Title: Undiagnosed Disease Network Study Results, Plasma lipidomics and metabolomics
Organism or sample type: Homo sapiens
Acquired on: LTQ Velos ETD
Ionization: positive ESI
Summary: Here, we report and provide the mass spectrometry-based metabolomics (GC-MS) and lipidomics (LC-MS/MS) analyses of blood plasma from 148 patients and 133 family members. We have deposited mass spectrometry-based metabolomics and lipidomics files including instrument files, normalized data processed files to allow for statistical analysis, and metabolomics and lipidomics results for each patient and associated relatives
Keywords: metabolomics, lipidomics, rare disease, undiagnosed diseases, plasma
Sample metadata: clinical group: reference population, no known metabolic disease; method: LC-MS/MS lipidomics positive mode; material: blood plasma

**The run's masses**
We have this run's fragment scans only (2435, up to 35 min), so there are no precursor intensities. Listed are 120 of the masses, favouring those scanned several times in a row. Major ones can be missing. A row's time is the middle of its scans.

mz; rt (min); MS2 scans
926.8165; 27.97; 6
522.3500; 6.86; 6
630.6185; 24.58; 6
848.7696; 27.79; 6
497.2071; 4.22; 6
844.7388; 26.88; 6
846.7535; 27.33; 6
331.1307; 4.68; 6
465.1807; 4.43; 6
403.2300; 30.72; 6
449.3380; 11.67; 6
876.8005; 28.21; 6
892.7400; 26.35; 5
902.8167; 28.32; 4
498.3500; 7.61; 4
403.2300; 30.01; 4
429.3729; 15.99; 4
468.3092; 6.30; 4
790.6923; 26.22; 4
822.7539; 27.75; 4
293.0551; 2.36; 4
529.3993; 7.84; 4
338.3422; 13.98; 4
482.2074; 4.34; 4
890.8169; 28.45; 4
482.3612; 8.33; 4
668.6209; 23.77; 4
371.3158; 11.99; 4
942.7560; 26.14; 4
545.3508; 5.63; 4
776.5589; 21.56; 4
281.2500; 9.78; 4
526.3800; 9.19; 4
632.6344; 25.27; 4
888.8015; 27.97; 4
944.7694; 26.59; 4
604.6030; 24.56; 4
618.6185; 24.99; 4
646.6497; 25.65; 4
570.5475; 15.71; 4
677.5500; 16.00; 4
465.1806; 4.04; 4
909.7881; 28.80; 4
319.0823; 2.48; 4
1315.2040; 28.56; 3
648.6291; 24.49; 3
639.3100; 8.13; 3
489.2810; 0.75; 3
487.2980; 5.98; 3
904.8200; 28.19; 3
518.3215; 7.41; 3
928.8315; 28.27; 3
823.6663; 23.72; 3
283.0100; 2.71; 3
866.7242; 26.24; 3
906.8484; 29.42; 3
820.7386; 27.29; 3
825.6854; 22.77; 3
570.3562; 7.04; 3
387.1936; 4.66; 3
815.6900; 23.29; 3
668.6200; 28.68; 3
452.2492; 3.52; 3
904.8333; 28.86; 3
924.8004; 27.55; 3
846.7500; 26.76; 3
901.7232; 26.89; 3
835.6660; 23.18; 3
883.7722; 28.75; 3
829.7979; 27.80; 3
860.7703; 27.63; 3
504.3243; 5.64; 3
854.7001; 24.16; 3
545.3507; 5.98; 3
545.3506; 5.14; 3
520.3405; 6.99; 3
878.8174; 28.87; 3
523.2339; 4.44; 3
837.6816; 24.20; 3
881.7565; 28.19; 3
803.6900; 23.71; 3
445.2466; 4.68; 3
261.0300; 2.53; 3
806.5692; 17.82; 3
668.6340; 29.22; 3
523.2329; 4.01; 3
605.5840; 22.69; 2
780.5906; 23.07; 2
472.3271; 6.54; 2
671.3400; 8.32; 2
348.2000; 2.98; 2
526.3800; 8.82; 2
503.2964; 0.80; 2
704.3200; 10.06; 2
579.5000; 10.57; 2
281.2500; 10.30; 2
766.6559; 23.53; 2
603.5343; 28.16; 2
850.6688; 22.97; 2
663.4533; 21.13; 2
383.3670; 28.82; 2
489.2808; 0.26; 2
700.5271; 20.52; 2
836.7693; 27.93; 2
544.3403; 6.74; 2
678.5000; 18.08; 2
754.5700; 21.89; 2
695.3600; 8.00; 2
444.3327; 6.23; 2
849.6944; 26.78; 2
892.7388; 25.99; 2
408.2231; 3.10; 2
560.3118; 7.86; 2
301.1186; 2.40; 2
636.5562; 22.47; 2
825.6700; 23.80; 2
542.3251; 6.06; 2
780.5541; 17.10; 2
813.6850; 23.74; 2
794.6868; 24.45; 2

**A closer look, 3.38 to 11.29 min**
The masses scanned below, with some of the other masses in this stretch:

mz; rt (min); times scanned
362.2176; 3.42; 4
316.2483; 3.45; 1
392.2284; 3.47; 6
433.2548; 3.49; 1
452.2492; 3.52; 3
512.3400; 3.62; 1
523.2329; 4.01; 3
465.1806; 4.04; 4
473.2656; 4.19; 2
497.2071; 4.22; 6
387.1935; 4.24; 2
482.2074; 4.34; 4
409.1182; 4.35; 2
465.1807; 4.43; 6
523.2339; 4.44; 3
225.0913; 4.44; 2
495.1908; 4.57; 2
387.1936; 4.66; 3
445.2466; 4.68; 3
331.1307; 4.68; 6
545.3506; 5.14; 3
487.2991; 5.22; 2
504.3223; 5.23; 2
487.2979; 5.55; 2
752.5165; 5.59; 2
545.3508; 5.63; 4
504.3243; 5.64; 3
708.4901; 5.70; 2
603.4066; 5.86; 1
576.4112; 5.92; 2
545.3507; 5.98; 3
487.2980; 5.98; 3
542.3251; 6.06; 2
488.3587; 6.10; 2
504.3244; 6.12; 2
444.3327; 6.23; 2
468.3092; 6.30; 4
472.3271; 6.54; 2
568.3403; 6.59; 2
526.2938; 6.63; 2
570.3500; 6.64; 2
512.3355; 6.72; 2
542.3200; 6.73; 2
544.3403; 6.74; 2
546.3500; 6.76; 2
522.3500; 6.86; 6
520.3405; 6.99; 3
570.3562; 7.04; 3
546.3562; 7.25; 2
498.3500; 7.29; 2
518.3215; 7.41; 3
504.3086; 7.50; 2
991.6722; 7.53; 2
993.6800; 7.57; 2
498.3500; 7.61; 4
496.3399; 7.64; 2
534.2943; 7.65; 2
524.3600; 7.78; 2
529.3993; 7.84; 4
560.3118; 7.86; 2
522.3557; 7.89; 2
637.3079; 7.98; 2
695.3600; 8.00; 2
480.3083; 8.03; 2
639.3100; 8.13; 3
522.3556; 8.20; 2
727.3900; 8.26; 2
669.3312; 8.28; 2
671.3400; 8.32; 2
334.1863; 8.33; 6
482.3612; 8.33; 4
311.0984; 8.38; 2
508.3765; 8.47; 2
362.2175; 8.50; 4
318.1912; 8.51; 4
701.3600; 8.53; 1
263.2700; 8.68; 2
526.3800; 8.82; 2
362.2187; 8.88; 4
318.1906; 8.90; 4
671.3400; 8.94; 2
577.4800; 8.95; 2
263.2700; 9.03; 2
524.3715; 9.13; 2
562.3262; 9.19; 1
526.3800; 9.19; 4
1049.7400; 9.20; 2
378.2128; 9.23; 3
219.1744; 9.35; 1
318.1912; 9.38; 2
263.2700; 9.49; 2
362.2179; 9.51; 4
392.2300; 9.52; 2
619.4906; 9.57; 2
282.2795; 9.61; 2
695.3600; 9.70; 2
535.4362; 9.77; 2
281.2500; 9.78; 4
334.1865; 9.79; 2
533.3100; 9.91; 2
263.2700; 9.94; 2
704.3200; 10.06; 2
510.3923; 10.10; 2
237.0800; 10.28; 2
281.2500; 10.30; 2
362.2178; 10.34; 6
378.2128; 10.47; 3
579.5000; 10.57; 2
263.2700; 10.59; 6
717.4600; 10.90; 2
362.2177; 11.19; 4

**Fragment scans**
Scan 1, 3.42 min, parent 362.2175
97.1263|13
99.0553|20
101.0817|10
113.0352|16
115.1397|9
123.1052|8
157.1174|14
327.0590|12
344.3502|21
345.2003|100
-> Ion formula C17H32NO7+; adduct and structure open. A better scan would help confirm this. Much of the strong signal is not assigned to this ion.

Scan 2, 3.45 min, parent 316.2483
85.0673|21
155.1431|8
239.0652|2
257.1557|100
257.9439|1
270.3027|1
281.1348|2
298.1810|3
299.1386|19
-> Ion formula C17H34NO4+; adduct and structure open. A better scan would help confirm this.

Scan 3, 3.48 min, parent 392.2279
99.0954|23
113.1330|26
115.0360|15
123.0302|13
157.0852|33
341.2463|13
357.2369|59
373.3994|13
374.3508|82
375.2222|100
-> Fragments with one fitting formula: 113.1330 C8H17+.

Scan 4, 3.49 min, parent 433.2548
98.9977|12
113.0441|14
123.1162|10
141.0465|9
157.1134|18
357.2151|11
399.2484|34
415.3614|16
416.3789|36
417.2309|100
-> Fragments with one fitting formula: 123.1162 C9H15+.

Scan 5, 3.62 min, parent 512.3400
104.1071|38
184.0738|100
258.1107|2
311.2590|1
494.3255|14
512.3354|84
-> Ranked ion formulas (unconfirmed): C31H46NO5+, score 0.57. Assuming C31H46NO5+: fragment formulas: 494.3255 C31H44NO4+, 104.1071 C5H14NO+.

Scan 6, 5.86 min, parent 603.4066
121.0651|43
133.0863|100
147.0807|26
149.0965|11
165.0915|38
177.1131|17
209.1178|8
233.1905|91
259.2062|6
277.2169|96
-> Level 3: related to the [M+H]+ ion of Nonoxynol-9, CCCCCCCCCc1ccc(OCCOCCOCCOCCOCCOCCOCCOCCOCCO)cc1, with -CH2 (-14.0157 Da). Formula C32H58O10, [M+H]+. Suggests one CH2 fewer (demethylated form or lower homolog). Treat the relationship as a lead only.
Peaks:
121.0651: C8H9O+
133.0863: C6H13O3+
147.0807: C10H11O+
165.0915: C10H13O2+
177.1131: C8H17O4+
209.1178: C12H17O3+
233.1905: C16H25O+
277.2169: C18H29O2+

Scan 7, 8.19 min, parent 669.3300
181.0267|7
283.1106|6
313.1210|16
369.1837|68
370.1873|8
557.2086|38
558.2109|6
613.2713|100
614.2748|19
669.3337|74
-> Level 4: C36H42FN8O4+.
Peaks:
557.2086: C28H26FN8O4+
613.2713: C32H34FN8O4+ loss of C4H8
669.3337: C36H42FN8O4+ (precursor)

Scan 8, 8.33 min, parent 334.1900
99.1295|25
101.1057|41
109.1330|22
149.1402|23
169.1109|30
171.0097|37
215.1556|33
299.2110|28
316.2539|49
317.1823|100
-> Fragments with one fitting formula: 149.1402 C5H17N4O+.

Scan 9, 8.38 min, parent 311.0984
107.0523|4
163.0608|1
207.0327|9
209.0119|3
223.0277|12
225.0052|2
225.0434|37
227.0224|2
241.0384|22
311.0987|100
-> Reads as siloxane background ion. Confidence 0.95.

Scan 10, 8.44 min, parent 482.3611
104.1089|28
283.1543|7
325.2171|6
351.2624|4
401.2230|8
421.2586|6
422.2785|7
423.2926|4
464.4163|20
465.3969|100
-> Ion formula C24H53NO6P+; adduct and structure open. A better scan would help confirm this. Much of the strong signal is not assigned to this ion.

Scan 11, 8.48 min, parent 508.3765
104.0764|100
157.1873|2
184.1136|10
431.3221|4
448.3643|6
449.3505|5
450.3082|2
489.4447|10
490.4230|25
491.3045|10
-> Ion formula probably C26H55NO6P+.

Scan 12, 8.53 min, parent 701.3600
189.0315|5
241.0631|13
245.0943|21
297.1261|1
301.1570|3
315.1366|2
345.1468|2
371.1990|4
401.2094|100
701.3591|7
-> Ion formula probably C35H59O10P2+. Confidence 0.75.
Peaks:
189.0315: C7H10O4P+
241.0631: C11H14O4P+
245.0943: C11H18O4P+
401.2094: C20H34O6P+
701.3591: C35H59O10P2+ (precursor)

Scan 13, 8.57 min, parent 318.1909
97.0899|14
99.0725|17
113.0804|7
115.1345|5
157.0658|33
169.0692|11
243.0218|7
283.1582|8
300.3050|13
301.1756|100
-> Ion formula C15H28NO6+; adduct and structure open. A better scan would help confirm this. Much of the strong signal is not assigned to this ion.

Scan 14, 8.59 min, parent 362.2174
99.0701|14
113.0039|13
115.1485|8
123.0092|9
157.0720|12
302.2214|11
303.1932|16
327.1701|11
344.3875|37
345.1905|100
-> Ion formula C17H32NO7+; adduct and structure open. A better scan would help confirm this.

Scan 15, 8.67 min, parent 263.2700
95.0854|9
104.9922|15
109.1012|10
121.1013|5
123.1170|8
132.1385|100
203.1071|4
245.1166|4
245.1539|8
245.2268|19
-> Ion formula probably C14H35N2O2+. Confidence 0.74.
Peaks:
95.0854: C7H11+
109.1012: C8H13+
121.1013: C9H13+
123.1170: C9H15+
132.1385: C7H18NO+

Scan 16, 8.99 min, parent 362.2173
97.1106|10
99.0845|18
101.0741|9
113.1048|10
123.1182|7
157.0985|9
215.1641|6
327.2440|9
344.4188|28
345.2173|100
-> Ion formula C17H32NO7+; adduct and structure open. A better scan would help confirm this.

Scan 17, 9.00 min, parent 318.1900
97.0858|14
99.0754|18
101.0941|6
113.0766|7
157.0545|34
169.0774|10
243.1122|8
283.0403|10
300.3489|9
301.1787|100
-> Ion formula C15H28NO6+; adduct and structure open. A better scan would help confirm this. Much of the strong signal is not assigned to this ion.

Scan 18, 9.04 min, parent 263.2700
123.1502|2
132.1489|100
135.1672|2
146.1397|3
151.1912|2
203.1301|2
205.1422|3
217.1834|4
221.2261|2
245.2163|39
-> Ion formula probably C14H35N2O2+. A better scan would help confirm this. Much of the strong signal is not assigned to this ion.

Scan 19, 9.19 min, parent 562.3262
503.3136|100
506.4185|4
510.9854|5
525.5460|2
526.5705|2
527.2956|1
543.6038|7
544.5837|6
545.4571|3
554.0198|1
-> A weak lead: LPC 18:0, C26H54NO7P, [M+K]+. A better scan would help confirm this. Confidence 0.52.

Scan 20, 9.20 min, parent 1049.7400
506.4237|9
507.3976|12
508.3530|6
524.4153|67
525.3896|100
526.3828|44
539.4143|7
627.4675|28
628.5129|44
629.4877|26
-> Ion formula probably C52H109N2O14P2+. The selected precursor is its M+2 isotope peak.

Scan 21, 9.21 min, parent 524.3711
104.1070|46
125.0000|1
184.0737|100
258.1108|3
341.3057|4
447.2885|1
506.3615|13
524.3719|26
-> Appears at about the same time as scan 19, and together they fit one molecule, C26H54NO7P, as [M+K]+ there and [M+H]+ here. LPC 18:0, C26H54NO7P, [M+H]+; lysophosphatidylcholine by its class-specific fragments.
Peaks:
104.1070: C5H14NO+
184.0737: C5H15NO4P+
506.3615: C26H53NO6P+ loss of H2O
524.3719: C26H55NO7P+ (precursor)

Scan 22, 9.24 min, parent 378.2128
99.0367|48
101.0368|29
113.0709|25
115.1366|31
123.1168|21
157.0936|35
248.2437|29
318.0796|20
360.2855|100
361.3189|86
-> Fragments with one fitting formula: 123.1168 C9H15+, 113.0709 C5H9N2O+.

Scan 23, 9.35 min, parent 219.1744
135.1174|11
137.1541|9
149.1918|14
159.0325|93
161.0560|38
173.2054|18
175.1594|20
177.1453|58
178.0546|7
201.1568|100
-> Fragments with one fitting formula: 135.1174 C10H15+.

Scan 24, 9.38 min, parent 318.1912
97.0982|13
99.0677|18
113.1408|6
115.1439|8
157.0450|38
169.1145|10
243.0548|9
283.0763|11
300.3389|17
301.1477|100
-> Ion formula probably C15H28NO6+. A better scan would help confirm this. Much of the strong signal is not assigned to this ion.

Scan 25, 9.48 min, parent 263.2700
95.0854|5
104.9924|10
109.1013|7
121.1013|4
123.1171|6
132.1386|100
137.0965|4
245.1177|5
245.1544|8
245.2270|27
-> Ion formula probably C14H35N2O2+. Confidence 0.74.
Peaks:
95.0854: C7H11+
109.1013: C8H13+
121.1013: C9H13+
123.1171: C9H15+
132.1386: C7H18NO+

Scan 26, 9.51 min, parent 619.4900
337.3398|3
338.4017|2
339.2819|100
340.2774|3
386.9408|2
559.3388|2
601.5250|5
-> Ion formula probably C36H68NaO6+. A better scan would help confirm this.

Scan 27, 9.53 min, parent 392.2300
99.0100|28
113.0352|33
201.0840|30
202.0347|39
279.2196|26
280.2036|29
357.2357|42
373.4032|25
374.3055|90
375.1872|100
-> Ion formula probably C18H34NO8+. A better scan would help confirm this.

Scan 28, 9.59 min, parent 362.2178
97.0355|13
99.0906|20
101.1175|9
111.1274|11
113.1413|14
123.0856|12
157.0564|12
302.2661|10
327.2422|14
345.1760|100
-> Ion formula C17H32NO7+; adduct and structure open. A better scan would help confirm this.

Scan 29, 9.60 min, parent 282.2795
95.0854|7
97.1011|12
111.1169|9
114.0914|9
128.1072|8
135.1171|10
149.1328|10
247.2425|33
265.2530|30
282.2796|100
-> A weak lead: FA 18:1 amide, C18H35NO, [M+H]+. Confidence 0.50.
Peaks:
95.0854: C7H11+
97.1011: C7H13+
111.1169: C8H15+
114.0914: C6H12NO+
128.1072: C7H14NO+
135.1171: C10H15+
149.1328: C11H17+
247.2425: C18H31+ loss of H2O + NH3
265.2530: C18H33O+ loss of NH3
282.2796: C18H36NO+ (precursor)

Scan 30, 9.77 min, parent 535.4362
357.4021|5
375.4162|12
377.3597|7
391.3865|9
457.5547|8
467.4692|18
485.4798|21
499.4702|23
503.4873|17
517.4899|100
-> Ion formula probably C33H59O5+. A better scan would help confirm this. Much of the strong signal is not assigned to this ion.

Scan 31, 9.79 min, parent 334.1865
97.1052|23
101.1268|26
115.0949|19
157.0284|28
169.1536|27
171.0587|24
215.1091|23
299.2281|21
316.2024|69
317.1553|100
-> Ion formula C15H28NO7+; adduct and structure open. A better scan would help confirm this.

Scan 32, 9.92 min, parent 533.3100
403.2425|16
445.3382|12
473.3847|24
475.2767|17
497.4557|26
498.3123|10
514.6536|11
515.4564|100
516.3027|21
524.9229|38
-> Ion formula probably C30H45O8+.

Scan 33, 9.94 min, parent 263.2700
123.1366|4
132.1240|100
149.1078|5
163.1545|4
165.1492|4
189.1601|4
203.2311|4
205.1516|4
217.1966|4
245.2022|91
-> Ion formula probably C14H35N2O2+. A better scan would help confirm this. Much of the strong signal is not assigned to this ion.

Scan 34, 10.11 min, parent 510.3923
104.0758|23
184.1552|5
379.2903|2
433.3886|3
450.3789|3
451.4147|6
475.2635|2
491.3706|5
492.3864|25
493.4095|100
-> Ion formula probably C26H57NO6P+.

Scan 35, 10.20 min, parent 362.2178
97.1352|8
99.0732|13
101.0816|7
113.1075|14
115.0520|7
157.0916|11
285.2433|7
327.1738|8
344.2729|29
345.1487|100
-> Ion formula C17H32NO7+; adduct and structure open. A better scan would help confirm this.

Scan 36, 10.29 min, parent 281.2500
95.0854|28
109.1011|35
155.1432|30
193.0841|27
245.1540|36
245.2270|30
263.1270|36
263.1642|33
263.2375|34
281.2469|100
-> Ion formula probably C18H33O2+. Confidence 0.70.
Peaks:
95.0854: C7H11+
109.1011: C8H13+
155.1432: C10H19O+
245.2270: C18H29+ loss of 2 H2O
263.2375: C18H31O+ loss of H2O
281.2469: C18H33O2+ (precursor)

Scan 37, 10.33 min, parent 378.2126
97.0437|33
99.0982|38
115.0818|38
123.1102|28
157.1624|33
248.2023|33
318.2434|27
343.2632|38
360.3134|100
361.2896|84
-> No annotation.

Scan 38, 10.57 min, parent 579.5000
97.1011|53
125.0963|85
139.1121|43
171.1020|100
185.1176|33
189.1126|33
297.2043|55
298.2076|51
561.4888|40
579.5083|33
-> Mass differences fit H2O to 561.4888. Fragments with one fitting formula: 139.1121 C9H15O+, 97.1011 C7H13+.

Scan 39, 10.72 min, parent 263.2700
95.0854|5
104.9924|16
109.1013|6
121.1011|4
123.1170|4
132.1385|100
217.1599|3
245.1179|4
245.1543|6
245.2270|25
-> Ion formula probably C14H35N2O2+. Confidence 0.74.
Peaks:
95.0854: C7H11+
109.1013: C8H13+
123.1170: C9H15+
132.1385: C7H18NO+

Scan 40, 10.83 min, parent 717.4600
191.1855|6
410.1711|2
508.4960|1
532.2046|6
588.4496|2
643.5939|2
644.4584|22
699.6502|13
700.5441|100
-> Ion formula probably C42H61N4O6+. A better scan would help confirm this. Much of the strong signal is not assigned to this ion.

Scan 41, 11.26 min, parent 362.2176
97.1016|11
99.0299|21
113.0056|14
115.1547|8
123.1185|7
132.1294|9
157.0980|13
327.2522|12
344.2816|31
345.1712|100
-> Ion formula C17H32NO7+; adduct and structure open. A better scan would help confirm this.

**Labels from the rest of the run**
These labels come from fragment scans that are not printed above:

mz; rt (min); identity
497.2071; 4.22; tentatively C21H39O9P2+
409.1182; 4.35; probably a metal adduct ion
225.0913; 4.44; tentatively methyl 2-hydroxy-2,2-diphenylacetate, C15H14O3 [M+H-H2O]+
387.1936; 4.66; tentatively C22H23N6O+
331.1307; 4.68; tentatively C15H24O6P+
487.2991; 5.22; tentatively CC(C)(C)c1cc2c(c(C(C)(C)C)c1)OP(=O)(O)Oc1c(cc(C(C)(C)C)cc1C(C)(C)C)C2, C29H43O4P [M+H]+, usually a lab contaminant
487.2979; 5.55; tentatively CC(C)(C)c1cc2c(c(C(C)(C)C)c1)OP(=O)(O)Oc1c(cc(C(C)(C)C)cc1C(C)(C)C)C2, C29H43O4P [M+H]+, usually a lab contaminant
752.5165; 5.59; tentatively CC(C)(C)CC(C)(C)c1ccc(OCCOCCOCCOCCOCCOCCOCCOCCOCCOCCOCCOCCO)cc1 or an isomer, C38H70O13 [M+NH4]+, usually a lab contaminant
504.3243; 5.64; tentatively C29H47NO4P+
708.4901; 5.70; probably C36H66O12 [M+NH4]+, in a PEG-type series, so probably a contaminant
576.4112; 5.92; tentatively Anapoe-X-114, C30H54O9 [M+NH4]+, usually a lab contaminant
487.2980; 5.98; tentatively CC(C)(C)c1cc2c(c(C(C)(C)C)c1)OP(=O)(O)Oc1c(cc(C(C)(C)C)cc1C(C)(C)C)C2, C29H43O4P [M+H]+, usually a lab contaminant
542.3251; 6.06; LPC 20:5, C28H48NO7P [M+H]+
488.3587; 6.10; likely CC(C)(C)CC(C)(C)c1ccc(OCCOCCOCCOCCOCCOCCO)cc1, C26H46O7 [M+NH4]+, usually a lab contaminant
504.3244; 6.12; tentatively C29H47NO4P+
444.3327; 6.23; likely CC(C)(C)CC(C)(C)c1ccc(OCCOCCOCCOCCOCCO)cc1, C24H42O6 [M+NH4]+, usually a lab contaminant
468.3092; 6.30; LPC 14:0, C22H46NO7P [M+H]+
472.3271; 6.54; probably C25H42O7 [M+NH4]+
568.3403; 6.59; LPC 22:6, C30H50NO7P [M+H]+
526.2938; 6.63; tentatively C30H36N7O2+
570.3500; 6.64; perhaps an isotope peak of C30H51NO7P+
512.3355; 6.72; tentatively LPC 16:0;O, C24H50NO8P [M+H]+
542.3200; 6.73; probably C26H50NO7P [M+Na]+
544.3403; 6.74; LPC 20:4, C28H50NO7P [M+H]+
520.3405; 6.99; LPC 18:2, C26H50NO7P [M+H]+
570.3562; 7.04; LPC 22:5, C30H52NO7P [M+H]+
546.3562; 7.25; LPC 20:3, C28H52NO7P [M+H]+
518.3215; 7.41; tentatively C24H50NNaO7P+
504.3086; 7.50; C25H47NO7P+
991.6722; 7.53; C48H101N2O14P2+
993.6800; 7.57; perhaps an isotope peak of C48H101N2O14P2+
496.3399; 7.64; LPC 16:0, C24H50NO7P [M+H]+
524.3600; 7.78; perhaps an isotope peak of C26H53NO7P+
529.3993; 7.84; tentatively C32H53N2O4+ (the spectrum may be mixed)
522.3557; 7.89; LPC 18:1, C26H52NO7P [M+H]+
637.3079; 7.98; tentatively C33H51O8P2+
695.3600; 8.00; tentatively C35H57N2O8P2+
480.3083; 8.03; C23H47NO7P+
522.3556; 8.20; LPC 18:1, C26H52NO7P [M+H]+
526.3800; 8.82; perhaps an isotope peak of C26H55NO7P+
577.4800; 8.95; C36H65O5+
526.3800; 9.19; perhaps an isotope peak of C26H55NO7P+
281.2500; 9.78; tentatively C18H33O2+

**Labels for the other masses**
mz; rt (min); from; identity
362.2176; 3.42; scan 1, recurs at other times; probably C17H32NO7+ (the spectrum may be mixed) (perhaps background, or a peak's tail)
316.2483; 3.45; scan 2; probably C17H34NO4+
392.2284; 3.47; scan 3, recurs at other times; unknown (perhaps background, or a peak's tail)
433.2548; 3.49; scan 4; unknown
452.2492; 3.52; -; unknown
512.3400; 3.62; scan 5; unknown
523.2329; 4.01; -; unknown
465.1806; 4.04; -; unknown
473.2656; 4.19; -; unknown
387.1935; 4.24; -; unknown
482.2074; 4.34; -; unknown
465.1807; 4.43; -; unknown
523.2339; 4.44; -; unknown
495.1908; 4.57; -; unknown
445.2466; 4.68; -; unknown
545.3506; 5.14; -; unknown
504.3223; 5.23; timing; probably [M+NH4]+ of the molecule that gives 487.2991 (C29H43O4P), usually a lab contaminant
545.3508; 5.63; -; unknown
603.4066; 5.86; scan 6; probably C32H58O10 [M+H]+
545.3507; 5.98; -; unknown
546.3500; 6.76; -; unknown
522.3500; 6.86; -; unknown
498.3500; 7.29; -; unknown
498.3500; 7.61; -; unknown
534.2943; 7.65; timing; probably [M+K]+ of the molecule that gives 496.3399 (LPC 16:0)
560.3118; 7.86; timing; probably [M+K]+ of the molecule that gives 522.3557 (LPC 18:1)
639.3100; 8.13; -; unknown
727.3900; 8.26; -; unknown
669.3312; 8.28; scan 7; C36H42FN8O4+
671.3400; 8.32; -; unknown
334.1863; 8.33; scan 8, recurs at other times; unknown (perhaps background, or a peak's tail)
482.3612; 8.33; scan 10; probably C24H53NO6P+ (the spectrum may be mixed)
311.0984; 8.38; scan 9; probably a siloxane background ion
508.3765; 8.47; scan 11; tentatively C26H55NO6P+
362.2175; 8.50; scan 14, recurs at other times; probably C17H32NO7+ (perhaps background, or a peak's tail)
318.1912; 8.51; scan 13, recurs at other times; probably C15H28NO6+ (the spectrum may be mixed) (perhaps background, or a peak's tail)
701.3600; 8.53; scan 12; tentatively C35H59O10P2+
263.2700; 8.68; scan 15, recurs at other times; tentatively C14H35N2O2+ (perhaps background, or a peak's tail)
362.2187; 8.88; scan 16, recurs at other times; probably C17H32NO7+ (perhaps background, or a peak's tail)
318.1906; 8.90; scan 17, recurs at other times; probably C15H28NO6+ (the spectrum may be mixed) (perhaps background, or a peak's tail)
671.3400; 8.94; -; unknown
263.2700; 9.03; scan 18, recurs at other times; tentatively C14H35N2O2+ (the spectrum may be mixed) (perhaps background, or a peak's tail)
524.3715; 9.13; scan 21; LPC 18:0, C26H54NO7P [M+H]+
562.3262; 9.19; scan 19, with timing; probably [M+K]+ of the molecule that gives 524.3715 (LPC 18:0)
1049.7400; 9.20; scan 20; perhaps an isotope peak of C52H109N2O14P2+
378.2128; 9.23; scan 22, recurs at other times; unknown (perhaps background, or a peak's tail)
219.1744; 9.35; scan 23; unknown
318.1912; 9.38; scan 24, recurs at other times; tentatively C15H28NO6+ (the spectrum may be mixed) (perhaps background, or a peak's tail)
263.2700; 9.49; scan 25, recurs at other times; tentatively C14H35N2O2+ (perhaps background, or a peak's tail)
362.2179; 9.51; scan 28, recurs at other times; probably C17H32NO7+ (perhaps background, or a peak's tail)
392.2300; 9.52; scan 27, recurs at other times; tentatively C18H34NO8+ (perhaps background, or a peak's tail)
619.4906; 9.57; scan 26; tentatively C36H68NaO6+
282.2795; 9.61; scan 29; tentatively FA 18:1 amide, C18H35NO [M+H]+, usually a lab contaminant
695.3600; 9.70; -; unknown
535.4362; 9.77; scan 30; tentatively C33H59O5+ (the spectrum may be mixed)
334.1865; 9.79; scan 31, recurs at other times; probably C15H28NO7+ (perhaps background, or a peak's tail)
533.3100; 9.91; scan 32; tentatively C30H45O8+
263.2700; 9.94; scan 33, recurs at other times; tentatively C14H35N2O2+ (the spectrum may be mixed) (perhaps background, or a peak's tail)
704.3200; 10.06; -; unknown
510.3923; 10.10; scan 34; tentatively C26H57NO6P+
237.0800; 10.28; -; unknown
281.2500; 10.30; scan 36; tentatively C18H33O2+
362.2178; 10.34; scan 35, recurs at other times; probably C17H32NO7+ (perhaps background, or a peak's tail)
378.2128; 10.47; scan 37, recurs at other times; unknown (perhaps background, or a peak's tail)
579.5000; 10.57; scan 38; unknown
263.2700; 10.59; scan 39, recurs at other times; tentatively C14H35N2O2+ (perhaps background, or a peak's tail)
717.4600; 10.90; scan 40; tentatively C42H61N4O6+ (the spectrum may be mixed)
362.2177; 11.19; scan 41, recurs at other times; probably C17H32NO7+ (perhaps background, or a peak's tail)

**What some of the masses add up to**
- At 5.22 min, 2 masses probably come from one molecule, tentatively CC(C)(C)c1cc2c(c(C(C)(C)C)c1)OP(=O)(O)Oc1c(cc(C(C)(C)C)cc1C(C)(C)C)C2 (C29H43O4P), usually a lab contaminant: 487.2991 [M+H]+ and 504.3223 [M+NH4]+.
- At 7.64 min, 2 masses probably come from one molecule, LPC 16:0 (C24H50NO7P): 496.3399 [M+H]+ and 534.2943 [M+K]+.
- At 7.89 min, 2 masses probably come from one molecule, LPC 18:1 (C26H52NO7P): 522.3557 [M+H]+ and 560.3118 [M+K]+.
- At 9.13 min, 2 masses probably come from one molecule, LPC 18:0 (C26H54NO7P): 524.3715 [M+H]+ and 562.3262 [M+K]+.